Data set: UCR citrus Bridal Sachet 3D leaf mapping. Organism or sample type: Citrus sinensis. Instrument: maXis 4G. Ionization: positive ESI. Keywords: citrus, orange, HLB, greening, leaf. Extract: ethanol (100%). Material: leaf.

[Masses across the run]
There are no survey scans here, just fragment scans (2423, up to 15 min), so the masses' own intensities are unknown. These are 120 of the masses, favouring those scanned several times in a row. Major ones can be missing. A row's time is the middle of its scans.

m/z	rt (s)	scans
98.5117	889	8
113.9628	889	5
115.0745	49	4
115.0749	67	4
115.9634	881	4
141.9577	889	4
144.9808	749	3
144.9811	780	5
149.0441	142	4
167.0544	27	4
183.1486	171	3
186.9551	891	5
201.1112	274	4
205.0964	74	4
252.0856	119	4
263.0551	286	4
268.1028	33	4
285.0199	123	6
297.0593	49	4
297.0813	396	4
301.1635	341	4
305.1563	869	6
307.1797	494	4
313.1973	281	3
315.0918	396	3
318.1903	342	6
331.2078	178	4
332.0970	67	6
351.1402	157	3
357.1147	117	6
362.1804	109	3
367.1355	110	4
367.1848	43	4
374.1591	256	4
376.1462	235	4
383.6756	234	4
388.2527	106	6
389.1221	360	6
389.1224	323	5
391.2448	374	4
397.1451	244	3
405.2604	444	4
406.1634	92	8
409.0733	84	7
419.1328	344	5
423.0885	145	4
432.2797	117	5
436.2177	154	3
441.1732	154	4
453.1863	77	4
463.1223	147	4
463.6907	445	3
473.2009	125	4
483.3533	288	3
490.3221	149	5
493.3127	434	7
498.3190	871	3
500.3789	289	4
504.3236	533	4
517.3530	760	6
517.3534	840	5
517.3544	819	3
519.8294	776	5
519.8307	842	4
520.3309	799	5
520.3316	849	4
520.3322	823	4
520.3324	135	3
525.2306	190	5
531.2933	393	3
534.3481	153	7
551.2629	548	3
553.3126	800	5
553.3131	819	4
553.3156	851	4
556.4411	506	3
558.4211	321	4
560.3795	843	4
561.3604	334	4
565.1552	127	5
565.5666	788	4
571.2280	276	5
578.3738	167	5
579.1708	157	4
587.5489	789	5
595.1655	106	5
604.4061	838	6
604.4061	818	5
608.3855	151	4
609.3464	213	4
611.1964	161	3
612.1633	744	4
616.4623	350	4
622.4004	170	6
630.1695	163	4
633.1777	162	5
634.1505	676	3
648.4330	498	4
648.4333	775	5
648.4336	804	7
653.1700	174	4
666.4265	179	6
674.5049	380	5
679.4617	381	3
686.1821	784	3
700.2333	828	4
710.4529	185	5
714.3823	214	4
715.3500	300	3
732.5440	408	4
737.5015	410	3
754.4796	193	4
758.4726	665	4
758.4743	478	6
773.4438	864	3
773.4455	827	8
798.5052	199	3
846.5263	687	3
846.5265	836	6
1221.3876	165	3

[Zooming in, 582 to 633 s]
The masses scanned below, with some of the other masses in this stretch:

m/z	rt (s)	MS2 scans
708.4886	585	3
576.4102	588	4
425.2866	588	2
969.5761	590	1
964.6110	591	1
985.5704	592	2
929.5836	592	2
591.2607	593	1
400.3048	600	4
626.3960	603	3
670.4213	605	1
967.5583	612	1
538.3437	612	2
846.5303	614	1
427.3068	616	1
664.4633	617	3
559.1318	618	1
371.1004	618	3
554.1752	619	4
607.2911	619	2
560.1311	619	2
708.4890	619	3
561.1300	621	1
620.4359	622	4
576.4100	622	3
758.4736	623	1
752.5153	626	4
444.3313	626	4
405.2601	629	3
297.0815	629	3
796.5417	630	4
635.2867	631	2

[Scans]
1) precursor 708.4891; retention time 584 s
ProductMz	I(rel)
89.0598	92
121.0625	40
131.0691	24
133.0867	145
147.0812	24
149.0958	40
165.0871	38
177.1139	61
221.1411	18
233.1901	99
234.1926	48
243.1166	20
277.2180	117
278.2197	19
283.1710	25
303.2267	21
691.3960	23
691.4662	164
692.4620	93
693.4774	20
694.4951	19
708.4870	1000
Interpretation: Composition C36H70NO12+; not identified further. Estimated probability 0.98.
Peak formulas, by exact mass: 89.0598: C4H9O2+; 131.0691: C6H11O3+; 133.0867: C6H13O3+; 147.0812: C10H11O+; 149.0958: C10H13O+; 233.1901: C16H25O+; 243.1166: C19H15+; 691.4662: C36H67O12+ (loss of NH3); 692.4620: C35H66NO12+ (loss of CH4); 708.4870: C36H70NO12+ precursor

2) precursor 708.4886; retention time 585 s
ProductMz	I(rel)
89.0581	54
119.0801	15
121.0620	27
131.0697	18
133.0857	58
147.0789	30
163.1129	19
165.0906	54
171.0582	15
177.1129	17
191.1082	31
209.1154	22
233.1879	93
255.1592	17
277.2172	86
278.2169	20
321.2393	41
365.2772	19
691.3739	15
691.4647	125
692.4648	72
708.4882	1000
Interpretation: Likely formula C36H66O12 ([M+NH4]+, ion C36H70NO12+). Estimated probability 0.92.
Candidates for C36H66O12 [M+NH4]+, with the chance of each: Octoxynol-11, CC(C)(C)CC(C)(C)c1ccc(OCCOCCOCCOCCOCCOCCOCCOCCOCCOCCOCCO)cc1, p=0.51; CCCCCCCCc1ccc(OCCOCCOCCOCCOCCOCCOCCOCCOCCOCCOCCO)cc1, p=0.11; other, p=0.38
Peak formulas, by exact mass: 89.0581: C4H9O2+; 131.0697: C6H11O3+; 133.0857: C6H13O3+; 147.0789: C10H11O+; 165.0906: C10H13O2+; 177.1129: C8H17O4+; 209.1154: C12H17O3+; 233.1879: C16H25O+; 255.1592: C14H23O4+; 277.2172: C18H29O2+; 321.2393: C20H33O3+; 691.4647: C36H67O12+ (loss of NH3); 708.4882: C36H70NO12+ precursor

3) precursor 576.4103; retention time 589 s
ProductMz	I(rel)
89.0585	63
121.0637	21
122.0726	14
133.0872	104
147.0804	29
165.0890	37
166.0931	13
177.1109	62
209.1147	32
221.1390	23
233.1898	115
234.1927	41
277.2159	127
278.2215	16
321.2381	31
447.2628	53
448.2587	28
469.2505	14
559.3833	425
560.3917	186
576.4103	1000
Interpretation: Composition C30H58NO9+; not identified further. Estimated probability 1.00. Likely class: Benzene and substituted derivatives.
Peak formulas, by exact mass: 89.0585: C4H9O2+; 121.0637: C8H9O+; 147.0804: C10H11O+; 165.0890: C10H13O2+; 177.1109: C8H17O4+; 209.1147: C12H17O3+; 221.1390: C10H21O5+; 233.1898: C16H25O+; 277.2159: C18H29O2+; 559.3833: C30H55O9+ (loss of NH3); 576.4103: C30H58NO9+ precursor

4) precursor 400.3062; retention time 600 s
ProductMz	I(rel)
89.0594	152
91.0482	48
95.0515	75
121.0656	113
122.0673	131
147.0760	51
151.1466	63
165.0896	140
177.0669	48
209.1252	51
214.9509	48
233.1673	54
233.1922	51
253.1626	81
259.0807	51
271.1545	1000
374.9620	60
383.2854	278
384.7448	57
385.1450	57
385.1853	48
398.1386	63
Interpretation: Composition C22H42NO5+; not identified further. Estimated probability 0.94.
Peak formulas, by exact mass: 121.0656: C8H9O+; 151.1466: C11H19+; 165.0896: C10H13O2+; 271.1545: C14H23O5+

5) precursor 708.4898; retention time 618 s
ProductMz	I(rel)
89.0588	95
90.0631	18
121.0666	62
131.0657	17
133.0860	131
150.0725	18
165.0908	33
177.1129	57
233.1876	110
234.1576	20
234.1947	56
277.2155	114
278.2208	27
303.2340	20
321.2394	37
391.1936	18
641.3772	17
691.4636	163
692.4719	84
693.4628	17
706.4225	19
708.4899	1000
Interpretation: Likely formula C36H66O12 ([M+NH4]+, ion C36H70NO12+). Estimated probability 0.94.
Candidates for C36H66O12 [M+NH4]+, with the chance of each: Octoxynol-11, CC(C)(C)CC(C)(C)c1ccc(OCCOCCOCCOCCOCCOCCOCCOCCOCCOCCOCCO)cc1, p=0.51; CCCCCCCCc1ccc(OCCOCCOCCOCCOCCOCCOCCOCCOCCOCCOCCO)cc1, p=0.11; other, p=0.38
Peak formulas, by exact mass: 89.0588: C4H9O2+; 133.0860: C6H13O3+; 165.0908: C10H13O2+; 177.1129: C8H17O4+; 233.1876: C16H25O+; 277.2155: C18H29O2+; 321.2394: C20H33O3+; 391.1936: C18H31O9+; 691.4636: C36H67O12+ (loss of NH3); 708.4899: C36H70NO12+ precursor

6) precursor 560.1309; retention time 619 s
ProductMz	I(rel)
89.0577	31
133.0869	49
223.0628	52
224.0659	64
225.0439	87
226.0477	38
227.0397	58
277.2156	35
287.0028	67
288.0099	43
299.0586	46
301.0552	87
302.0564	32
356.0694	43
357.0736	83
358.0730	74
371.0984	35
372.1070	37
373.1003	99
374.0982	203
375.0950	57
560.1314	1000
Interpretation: No confident formula. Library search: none.

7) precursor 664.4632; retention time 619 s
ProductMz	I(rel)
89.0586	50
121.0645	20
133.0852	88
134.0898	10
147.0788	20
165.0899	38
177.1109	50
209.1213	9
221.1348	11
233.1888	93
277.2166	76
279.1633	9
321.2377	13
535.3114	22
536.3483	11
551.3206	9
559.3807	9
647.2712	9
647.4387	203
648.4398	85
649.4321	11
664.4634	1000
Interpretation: Tentatively Oxtoxynol-10, CC(C)(C)CC(C)(C)c1ccc(OCCOCCOCCOCCOCCOCCOCCOCCOCCOCCO)cc1 (C34H62O11, [M+NH4]+). Estimated probability 0.58. Likely class: Benzene and substituted derivatives.
Candidates for C34H62O11 [M+NH4]+, with the chance of each: Oxtoxynol-10, CC(C)(C)CC(C)(C)c1ccc(OCCOCCOCCOCCOCCOCCOCCOCCOCCOCCO)cc1, p=0.58; CCCCCCCCc1ccc(OCCOCCOCCOCCOCCOCCOCCOCCOCCOCCO)cc1, p=0.10; CCCCCC(C)(C)c1ccc(OCCOCCOCCOCCOCCOCCOCCOCCOCCOCCO)cc1, p=0.04; other, p=0.28
Peak formulas, by exact mass: 89.0586: C4H9O2+; 121.0645: C8H9O+; 133.0852: C6H13O3+; 147.0788: C10H11O+; 165.0899: C10H13O2+; 177.1109: C8H17O4+; 233.1888: C16H25O+; 277.2166: C18H29O2+; 535.3114: C26H47O11+; 559.3807: C30H55O9+; 647.4387: C34H63O11+ (loss of NH3); 664.4634: C34H66NO11+ precursor

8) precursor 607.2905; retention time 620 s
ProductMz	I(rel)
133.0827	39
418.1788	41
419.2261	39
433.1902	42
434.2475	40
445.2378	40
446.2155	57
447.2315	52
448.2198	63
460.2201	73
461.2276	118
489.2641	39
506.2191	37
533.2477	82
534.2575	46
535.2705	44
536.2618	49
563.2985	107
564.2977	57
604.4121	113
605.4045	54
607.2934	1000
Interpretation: Likely formula C36H38N4O5 ([M+H]+, ion C36H39N4O5+). Estimated probability 0.76. Likely class: Tetrapyrroles and derivatives. This scan alone may not settle the call.
Peak formulas, by exact mass: 418.1788: C29H24NO2+; 419.2261: C21H31N4O5+; 434.2475: C31H32NO+; 445.2378: C30H29N4+; 447.2315: C32H31O2+; 448.2198: C26H30N3O4+; 460.2201: C27H30N3O4+; 506.2191: C35H28N3O+; 533.2477: C33H33N4O3+ (loss of C3H6O2); 534.2575: C35H36NO4+ (loss of CH3N3O); 535.2705: C33H35N4O3+ (loss of C3H4O2); 563.2985: C35H39N4O3+ (loss of CO2); 607.2934: C36H39N4O5+ precursor

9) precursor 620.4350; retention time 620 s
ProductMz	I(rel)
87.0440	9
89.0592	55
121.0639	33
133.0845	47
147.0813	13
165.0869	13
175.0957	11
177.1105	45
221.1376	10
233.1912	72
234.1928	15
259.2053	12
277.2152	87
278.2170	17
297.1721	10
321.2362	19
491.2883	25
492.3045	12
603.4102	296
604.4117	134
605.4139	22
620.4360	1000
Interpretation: Tentatively Igepal CA, CC(C)(C)CC(C)(C)c1ccc(OCCOCCOCCOCCOCCOCCOCCOCCOCCO)cc1 (C32H58O10, [M+NH4]+). Estimated probability 0.58. Likely class: Benzene and substituted derivatives.
Candidates for C32H58O10 [M+NH4]+, with the chance of each: Igepal CA, CC(C)(C)CC(C)(C)c1ccc(OCCOCCOCCOCCOCCOCCOCCOCCOCCO)cc1, p=0.58; CCCCCCCCc1ccc(OCCOCCOCCOCCOCCOCCOCCOCCOCCO)cc1, p=0.13; other, p=0.29
Peak formulas, by exact mass: 89.0592: C4H9O2+; 121.0639: C8H9O+; 133.0845: C6H13O3+; 147.0813: C10H11O+; 177.1105: C8H17O4+; 233.1912: C16H25O+; 259.2053: C18H27O+; 277.2152: C18H29O2+; 603.4102: C32H59O10+ (loss of NH3); 620.4360: C32H62NO10+ precursor

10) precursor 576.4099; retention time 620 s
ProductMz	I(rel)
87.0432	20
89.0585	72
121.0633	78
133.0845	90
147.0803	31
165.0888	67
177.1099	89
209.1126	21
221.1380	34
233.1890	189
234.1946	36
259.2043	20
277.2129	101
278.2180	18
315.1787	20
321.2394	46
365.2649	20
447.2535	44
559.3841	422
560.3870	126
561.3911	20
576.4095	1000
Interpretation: Likely Anapoe-X-114, CC(C)(C)CC(C)(C)c1ccc(OCCOCCOCCOCCOCCOCCOCCOCCO)cc1 (C30H54O9, [M+NH4]+). Estimated probability 0.73.
Candidates for C30H54O9 [M+NH4]+, with the chance of each: Anapoe-X-114, CC(C)(C)CC(C)(C)c1ccc(OCCOCCOCCOCCOCCOCCOCCOCCO)cc1, p=0.73; CCCCCCCCc1ccc(OCCOCCOCCOCCOCCOCCOCCOCCO)cc1, p=0.04; other, p=0.23
Peak formulas, by exact mass: 87.0432: C4H7O2+; 89.0585: C4H9O2+ (*CCOCCO); 121.0633: C8H9O+; 133.0845: C6H13O3+ (*CCOCCOCCO); 147.0803: C10H11O+; 165.0888: C10H13O2+; 177.1099: C8H17O4+ (*CCOCCOCCOCCO); 221.1380: C10H21O5+ (*CCOCCOCCOCCOCCO); 233.1890: C16H25O+ (*CCOc1ccc(C(C)(C)CC(C)(C)C)cc1); 259.2043: C18H27O+; 277.2129: C18H29O2+ (*CCOCCOc1ccc(C(C)(C)CC(C)(C)C)cc1); 315.1787: C16H27O6+; 447.2535: C22H39O9+ (*c1ccc(OCCOCCOCCOCCOCCOCCOCCOCCO)cc1); 559.3841: C30H55O9+ (loss of NH3); 576.4095: C30H58NO9+ precursor

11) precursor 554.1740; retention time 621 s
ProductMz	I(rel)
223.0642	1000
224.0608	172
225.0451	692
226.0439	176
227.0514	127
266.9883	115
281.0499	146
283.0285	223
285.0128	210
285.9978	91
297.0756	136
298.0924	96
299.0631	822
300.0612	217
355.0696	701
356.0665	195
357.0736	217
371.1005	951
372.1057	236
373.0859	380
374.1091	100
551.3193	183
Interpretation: No confident formula. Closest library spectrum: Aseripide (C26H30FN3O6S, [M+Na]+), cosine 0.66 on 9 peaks; too weak to name it.

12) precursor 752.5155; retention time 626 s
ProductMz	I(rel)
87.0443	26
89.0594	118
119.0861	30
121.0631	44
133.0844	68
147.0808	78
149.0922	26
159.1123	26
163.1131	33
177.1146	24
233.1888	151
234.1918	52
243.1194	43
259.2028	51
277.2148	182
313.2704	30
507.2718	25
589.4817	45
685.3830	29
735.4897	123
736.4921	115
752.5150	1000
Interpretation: Tentative composition C38H74NO13+. Estimated probability 0.61.
Candidates for C38H70O13 [M+NH4]+, with the chance of each: CCCCCCCCc1ccc(OCCOCCOCCOCCOCCOCCOCCOCCOCCOCCOCCOCCO)cc1, p=0.14; CC(C)(C)CC(C)(C)c1ccc(OCCOCCOCCOCCOCCOCCOCCOCCOCCOCCOCCOCCO)cc1, p=0.06; other, p=0.80
Peak formulas, by exact mass: 87.0443: C4H7O2+; 89.0594: C4H9O2+; 119.0861: C9H11+; 121.0631: C8H9O+; 133.0844: C6H13O3+; 147.0808: C10H11O+; 233.1888: C16H25O+; 243.1194: C12H19O5+; 259.2028: C18H27O+; 277.2148: C18H29O2+; 313.2704: C19H37O3+; 589.4817: C37H65O5+; 735.4897: C38H71O13+ (loss of NH3); 752.5150: C38H74NO13+ precursor

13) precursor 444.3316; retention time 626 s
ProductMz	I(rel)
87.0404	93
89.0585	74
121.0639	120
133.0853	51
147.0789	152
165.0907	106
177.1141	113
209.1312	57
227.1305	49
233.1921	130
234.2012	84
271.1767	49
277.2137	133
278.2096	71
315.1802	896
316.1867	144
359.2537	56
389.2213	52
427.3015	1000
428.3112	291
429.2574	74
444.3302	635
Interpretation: Likely CC(C)(C)CC(C)(C)c1ccc(OCCOCCOCCOCCOCCO)cc1 (C24H42O6, [M+NH4]+). Estimated probability 0.73. Likely class: Benzene and substituted derivatives.
Candidates for C24H42O6 [M+NH4]+, with the chance of each: CC(C)(C)CC(C)(C)c1ccc(OCCOCCOCCOCCOCCO)cc1, p=0.73; CCCCCC(C)(C)c1ccc(OCCOCCOCCOCCOCCO)cc1, p=0.05; other, p=0.22
Peak formulas, by exact mass: 121.0639: C8H9O+; 147.0789: C10H11O+; 165.0907: C10H13O2+; 209.1312: C16H17+; 315.1802: C16H27O6+ (*c1ccc(OCCOCCOCCOCCOCCO)cc1); 359.2537: C23H35O3+; 427.3015: C24H43O6+ (loss of NH3); 444.3302: C24H46NO6+ precursor

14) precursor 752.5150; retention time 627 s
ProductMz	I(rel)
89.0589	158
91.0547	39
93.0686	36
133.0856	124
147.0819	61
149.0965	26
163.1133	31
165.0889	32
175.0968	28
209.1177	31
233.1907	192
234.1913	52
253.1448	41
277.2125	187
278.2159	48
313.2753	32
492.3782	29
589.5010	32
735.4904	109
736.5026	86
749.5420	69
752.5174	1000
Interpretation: Tentative composition C38H74NO13+. Estimated probability 0.64.
Candidates for C38H70O13 [M+NH4]+, with the chance of each: CC(C)(C)CC(C)(C)c1ccc(OCCOCCOCCOCCOCCOCCOCCOCCOCCOCCOCCOCCO)cc1, p=0.09; CCCCCCCCc1ccc(OCCOCCOCCOCCOCCOCCOCCOCCOCCOCCOCCOCCO)cc1, p=0.08; other, p=0.83
Peak formulas, by exact mass: 89.0589: C4H9O2+; 91.0547: C7H7+; 93.0686: C7H9+; 133.0856: C6H13O3+; 149.0965: C10H13O+; 165.0889: C10H13O2+; 175.0968: C8H15O4+; 209.1177: C12H17O3+; 233.1907: C16H25O+; 277.2125: C18H29O2+; 589.5010: C34H69O7+; 735.4904: C38H71O13+ (loss of NH3); 752.5174: C38H74NO13+ precursor

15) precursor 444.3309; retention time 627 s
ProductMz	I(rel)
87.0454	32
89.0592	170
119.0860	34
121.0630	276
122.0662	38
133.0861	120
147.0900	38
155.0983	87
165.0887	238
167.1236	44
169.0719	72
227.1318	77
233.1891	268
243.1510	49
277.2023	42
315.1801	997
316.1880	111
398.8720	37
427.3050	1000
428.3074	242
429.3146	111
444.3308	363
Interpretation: Tentative composition C24H46NO6+. Estimated probability 0.71.
Peak formulas, by exact mass: 121.0630: C8H9O+; 233.1891: C16H25O+; 277.2023: C14H29O5+; 315.1801: C16H27O6+; 427.3050: C24H43O6+ (loss of NH3); 444.3308: C24H46NO6+ precursor

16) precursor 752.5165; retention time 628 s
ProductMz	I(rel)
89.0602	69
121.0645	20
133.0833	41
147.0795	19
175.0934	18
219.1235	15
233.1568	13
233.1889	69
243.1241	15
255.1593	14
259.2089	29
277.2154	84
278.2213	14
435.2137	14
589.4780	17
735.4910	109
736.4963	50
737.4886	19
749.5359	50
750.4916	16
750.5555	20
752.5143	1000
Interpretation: Tentative composition C38H74NO13+. Estimated probability 0.59.
Candidates for C38H70O13 [M+NH4]+, with the chance of each: CCCCCCCCc1ccc(OCCOCCOCCOCCOCCOCCOCCOCCOCCOCCOCCOCCO)cc1, p=0.14; CC(C)(C)CC(C)(C)c1ccc(OCCOCCOCCOCCOCCOCCOCCOCCOCCOCCOCCOCCO)cc1, p=0.03; other, p=0.83
Peak formulas, by exact mass: 89.0602: C4H9O2+; 121.0645: C8H9O+; 147.0795: C10H11O+; 219.1235: C10H19O5+; 233.1889: C16H25O+; 255.1593: C14H23O4+; 277.2154: C18H29O2+; 589.4780: C37H65O5+; 735.4910: C38H71O13+ (loss of NH3); 752.5143: C38H74NO13+ precursor

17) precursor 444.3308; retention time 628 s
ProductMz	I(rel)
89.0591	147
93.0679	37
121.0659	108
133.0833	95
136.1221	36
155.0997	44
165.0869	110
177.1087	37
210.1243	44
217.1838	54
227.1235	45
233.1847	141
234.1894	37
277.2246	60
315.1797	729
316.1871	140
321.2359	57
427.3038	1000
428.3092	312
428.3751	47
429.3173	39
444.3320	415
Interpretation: Likely CC(C)(C)CC(C)(C)c1ccc(OCCOCCOCCOCCOCCO)cc1 (C24H42O6, [M+NH4]+). Estimated probability 0.73.
Candidates for C24H42O6 [M+NH4]+, with the chance of each: CC(C)(C)CC(C)(C)c1ccc(OCCOCCOCCOCCOCCO)cc1, p=0.73; CCCCCC(C)(C)c1ccc(OCCOCCOCCOCCOCCO)cc1, p=0.05; other, p=0.22
Peak formulas, by exact mass: 315.1797: C16H27O6+ (*c1ccc(OCCOCCOCCOCCOCCO)cc1); 427.3038: C24H43O6+ (loss of NH3); 444.3320: C24H46NO6+ precursor

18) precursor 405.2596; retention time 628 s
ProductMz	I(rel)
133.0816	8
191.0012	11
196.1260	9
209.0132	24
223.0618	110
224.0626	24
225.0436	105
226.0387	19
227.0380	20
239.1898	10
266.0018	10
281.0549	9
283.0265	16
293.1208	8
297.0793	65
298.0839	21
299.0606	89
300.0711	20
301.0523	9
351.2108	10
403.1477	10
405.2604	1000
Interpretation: Likely siloxane background ion. Estimated probability 0.95.

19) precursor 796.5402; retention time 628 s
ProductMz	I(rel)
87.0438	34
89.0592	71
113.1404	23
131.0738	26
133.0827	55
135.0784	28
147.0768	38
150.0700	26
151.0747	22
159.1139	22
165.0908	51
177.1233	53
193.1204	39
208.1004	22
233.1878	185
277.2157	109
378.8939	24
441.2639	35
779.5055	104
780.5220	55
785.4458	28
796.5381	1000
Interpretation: Tentative composition C40H78NO14+. This scan alone may not settle the call. Estimated probability 0.82.
Candidates for C40H74O14 [M+NH4]+, with the chance of each: Triton X-100.13, CC(C)(C)CC(C)(C)c1ccc(OCCOCCOCCOCCOCCOCCOCCOCCOCCOCCOCCOCCOCCO)cc1, p=0.11; CCCCCCCCc1ccc(OCCOCCOCCOCCOCCOCCOCCOCCOCCOCCOCCOCCOCCO)cc1, p=0.08; other, p=0.81
Peak formulas, by exact mass: 87.0438: C4H7O2+; 89.0592: C4H9O2+; 135.0784: C9H11O+; 151.0747: C9H11O2+; 165.0908: C10H13O2+; 193.1204: C12H17O2+; 233.1878: C16H25O+; 277.2157: C18H29O2+; 441.2639: C20H41O10+; 779.5055: C40H75O14+ (loss of NH3); 796.5381: C40H78NO14+ precursor

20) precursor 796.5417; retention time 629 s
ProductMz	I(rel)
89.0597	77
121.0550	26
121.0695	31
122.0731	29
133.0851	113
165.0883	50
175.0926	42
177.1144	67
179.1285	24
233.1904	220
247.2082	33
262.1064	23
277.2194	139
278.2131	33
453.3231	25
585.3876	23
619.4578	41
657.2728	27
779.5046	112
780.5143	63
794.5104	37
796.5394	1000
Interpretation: Tentative composition C40H78NO14+. This scan alone may not settle the call. Estimated probability 0.82.
Candidates for C40H74O14 [M+NH4]+, with the chance of each: Triton X-100.13, CC(C)(C)CC(C)(C)c1ccc(OCCOCCOCCOCCOCCOCCOCCOCCOCCOCCOCCOCCOCCO)cc1, p=0.11; CCCCCCCCc1ccc(OCCOCCOCCOCCOCCOCCOCCOCCOCCOCCOCCOCCOCCO)cc1, p=0.08; other, p=0.81
Peak formulas, by exact mass: 89.0597: C4H9O2+; 133.0851: C6H13O3+; 179.1285: C8H19O4+; 233.1904: C16H25O+; 262.1064: C14H16NO4+; 278.2131: C17H28NO2+; 585.3876: C28H57O12+; 619.4578: C37H63O7+; 779.5046: C40H75O14+ (loss of NH3); 780.5143: C39H74NO14+ (loss of CH4); 796.5394: C40H78NO14+ precursor

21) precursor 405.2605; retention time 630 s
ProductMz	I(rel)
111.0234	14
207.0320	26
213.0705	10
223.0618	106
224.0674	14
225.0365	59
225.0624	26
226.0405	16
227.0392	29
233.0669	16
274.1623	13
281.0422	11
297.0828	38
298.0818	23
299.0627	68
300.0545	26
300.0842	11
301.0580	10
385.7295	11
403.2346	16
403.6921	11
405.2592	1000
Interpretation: Tentative composition C22H38NaO5+. Another ion of the same compound would help confirm this.

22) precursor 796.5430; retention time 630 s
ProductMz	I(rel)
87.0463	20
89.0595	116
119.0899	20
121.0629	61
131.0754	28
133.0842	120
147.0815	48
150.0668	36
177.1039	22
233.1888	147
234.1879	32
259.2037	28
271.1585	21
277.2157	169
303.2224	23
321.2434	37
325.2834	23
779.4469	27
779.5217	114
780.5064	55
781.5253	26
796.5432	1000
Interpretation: Tentative composition C40H78NO14+. This scan alone may not settle the call. Estimated probability 0.82.
Candidates for C40H74O14 [M+NH4]+, with the chance of each: Triton X-100.13, CC(C)(C)CC(C)(C)c1ccc(OCCOCCOCCOCCOCCOCCOCCOCCOCCOCCOCCOCCOCCO)cc1, p=0.11; CCCCCCCCc1ccc(OCCOCCOCCOCCOCCOCCOCCOCCOCCOCCOCCOCCOCCO)cc1, p=0.08; other, p=0.81
Peak formulas, by exact mass: 89.0595: C4H9O2+; 121.0629: C8H9O+; 133.0842: C6H13O3+; 233.1888: C16H25O+; 259.2037: C18H27O+; 277.2157: C18H29O2+; 780.5064: C39H74NO14+ (loss of CH4); 796.5432: C40H78NO14+ precursor

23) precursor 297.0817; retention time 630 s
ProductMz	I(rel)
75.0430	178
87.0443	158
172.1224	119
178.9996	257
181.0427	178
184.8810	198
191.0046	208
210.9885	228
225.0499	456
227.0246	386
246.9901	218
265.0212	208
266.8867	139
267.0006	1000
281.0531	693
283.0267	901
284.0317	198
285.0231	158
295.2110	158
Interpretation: Fragments with one fitting formula: 87.0443 C4H7O2+, 75.0430 C3H7O2+. No confident formula. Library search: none.

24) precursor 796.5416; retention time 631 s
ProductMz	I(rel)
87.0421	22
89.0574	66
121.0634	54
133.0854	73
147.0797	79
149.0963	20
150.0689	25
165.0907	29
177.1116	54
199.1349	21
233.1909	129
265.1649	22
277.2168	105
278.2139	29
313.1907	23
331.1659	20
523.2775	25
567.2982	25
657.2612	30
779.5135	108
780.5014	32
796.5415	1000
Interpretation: Tentative composition C40H78NO14+. Estimated probability 0.57.
Candidates for C40H74O14 [M+NH4]+, with the chance of each: Triton X-100.13, CC(C)(C)CC(C)(C)c1ccc(OCCOCCOCCOCCOCCOCCOCCOCCOCCOCCOCCOCCOCCO)cc1, p=0.14; CCCCCCCCc1ccc(OCCOCCOCCOCCOCCOCCOCCOCCOCCOCCOCCOCCOCCO)cc1, p=0.10; other, p=0.76
Peak formulas, by exact mass: 121.0634: C8H9O+; 133.0854: C6H13O3+; 147.0797: C10H11O+; 149.0963: C10H13O+; 165.0907: C10H13O2+; 177.1116: C8H17O4+; 233.1909: C16H25O+; 265.1649: C12H25O6+; 277.2168: C18H29O2+; 331.1659: C23H23O2+; 523.2775: C24H43O12+; 567.2982: C26H47O13+; 779.5135: C40H75O14+ (loss of NH3); 780.5014: C39H74NO14+ (loss of CH4); 796.5415: C40H78NO14+ precursor

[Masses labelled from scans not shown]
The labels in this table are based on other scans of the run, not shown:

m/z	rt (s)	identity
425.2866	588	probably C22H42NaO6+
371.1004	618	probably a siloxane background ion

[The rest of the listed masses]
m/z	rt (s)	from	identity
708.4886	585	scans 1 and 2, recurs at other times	probably C36H66O12 [M+NH4]+ (perhaps background, or a peak's tail)
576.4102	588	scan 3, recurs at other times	C30H58NO9+ (perhaps background, or a peak's tail)
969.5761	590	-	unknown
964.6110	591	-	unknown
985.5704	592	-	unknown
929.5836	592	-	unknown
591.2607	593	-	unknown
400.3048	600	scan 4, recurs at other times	C22H42NO5+ (perhaps background, or a peak's tail)
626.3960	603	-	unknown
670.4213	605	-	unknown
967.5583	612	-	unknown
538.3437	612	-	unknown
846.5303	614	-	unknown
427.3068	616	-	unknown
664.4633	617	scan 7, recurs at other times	tentatively Oxtoxynol-10, C34H62O11 [M+NH4]+, usually a lab contaminant (perhaps background, or a peak's tail)
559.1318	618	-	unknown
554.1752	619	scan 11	unknown
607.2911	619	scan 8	probably C36H38N4O5 [M+H]+
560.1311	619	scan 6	unknown
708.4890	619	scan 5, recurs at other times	probably C36H66O12 [M+NH4]+ (perhaps background, or a peak's tail)
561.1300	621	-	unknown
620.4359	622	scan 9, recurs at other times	tentatively Igepal CA, C32H58O10 [M+NH4]+, usually a lab contaminant (perhaps background, or a peak's tail)
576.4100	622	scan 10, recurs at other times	likely Anapoe-X-114, C30H54O9 [M+NH4]+, usually a lab contaminant (perhaps background, or a peak's tail)
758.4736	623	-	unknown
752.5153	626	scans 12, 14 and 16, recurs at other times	tentatively C38H74NO13+ (perhaps background, or a peak's tail)
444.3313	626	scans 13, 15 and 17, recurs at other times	likely CC(C)(C)CC(C)(C)c1ccc(OCCOCCOCCOCCOCCO)cc1, C24H42O6 [M+NH4]+, usually a lab contaminant (perhaps background, or a peak's tail)
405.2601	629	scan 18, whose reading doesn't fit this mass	unknown
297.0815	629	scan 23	unknown
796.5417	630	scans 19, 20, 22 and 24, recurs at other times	tentatively C40H78NO14+ (perhaps background, or a peak's tail)
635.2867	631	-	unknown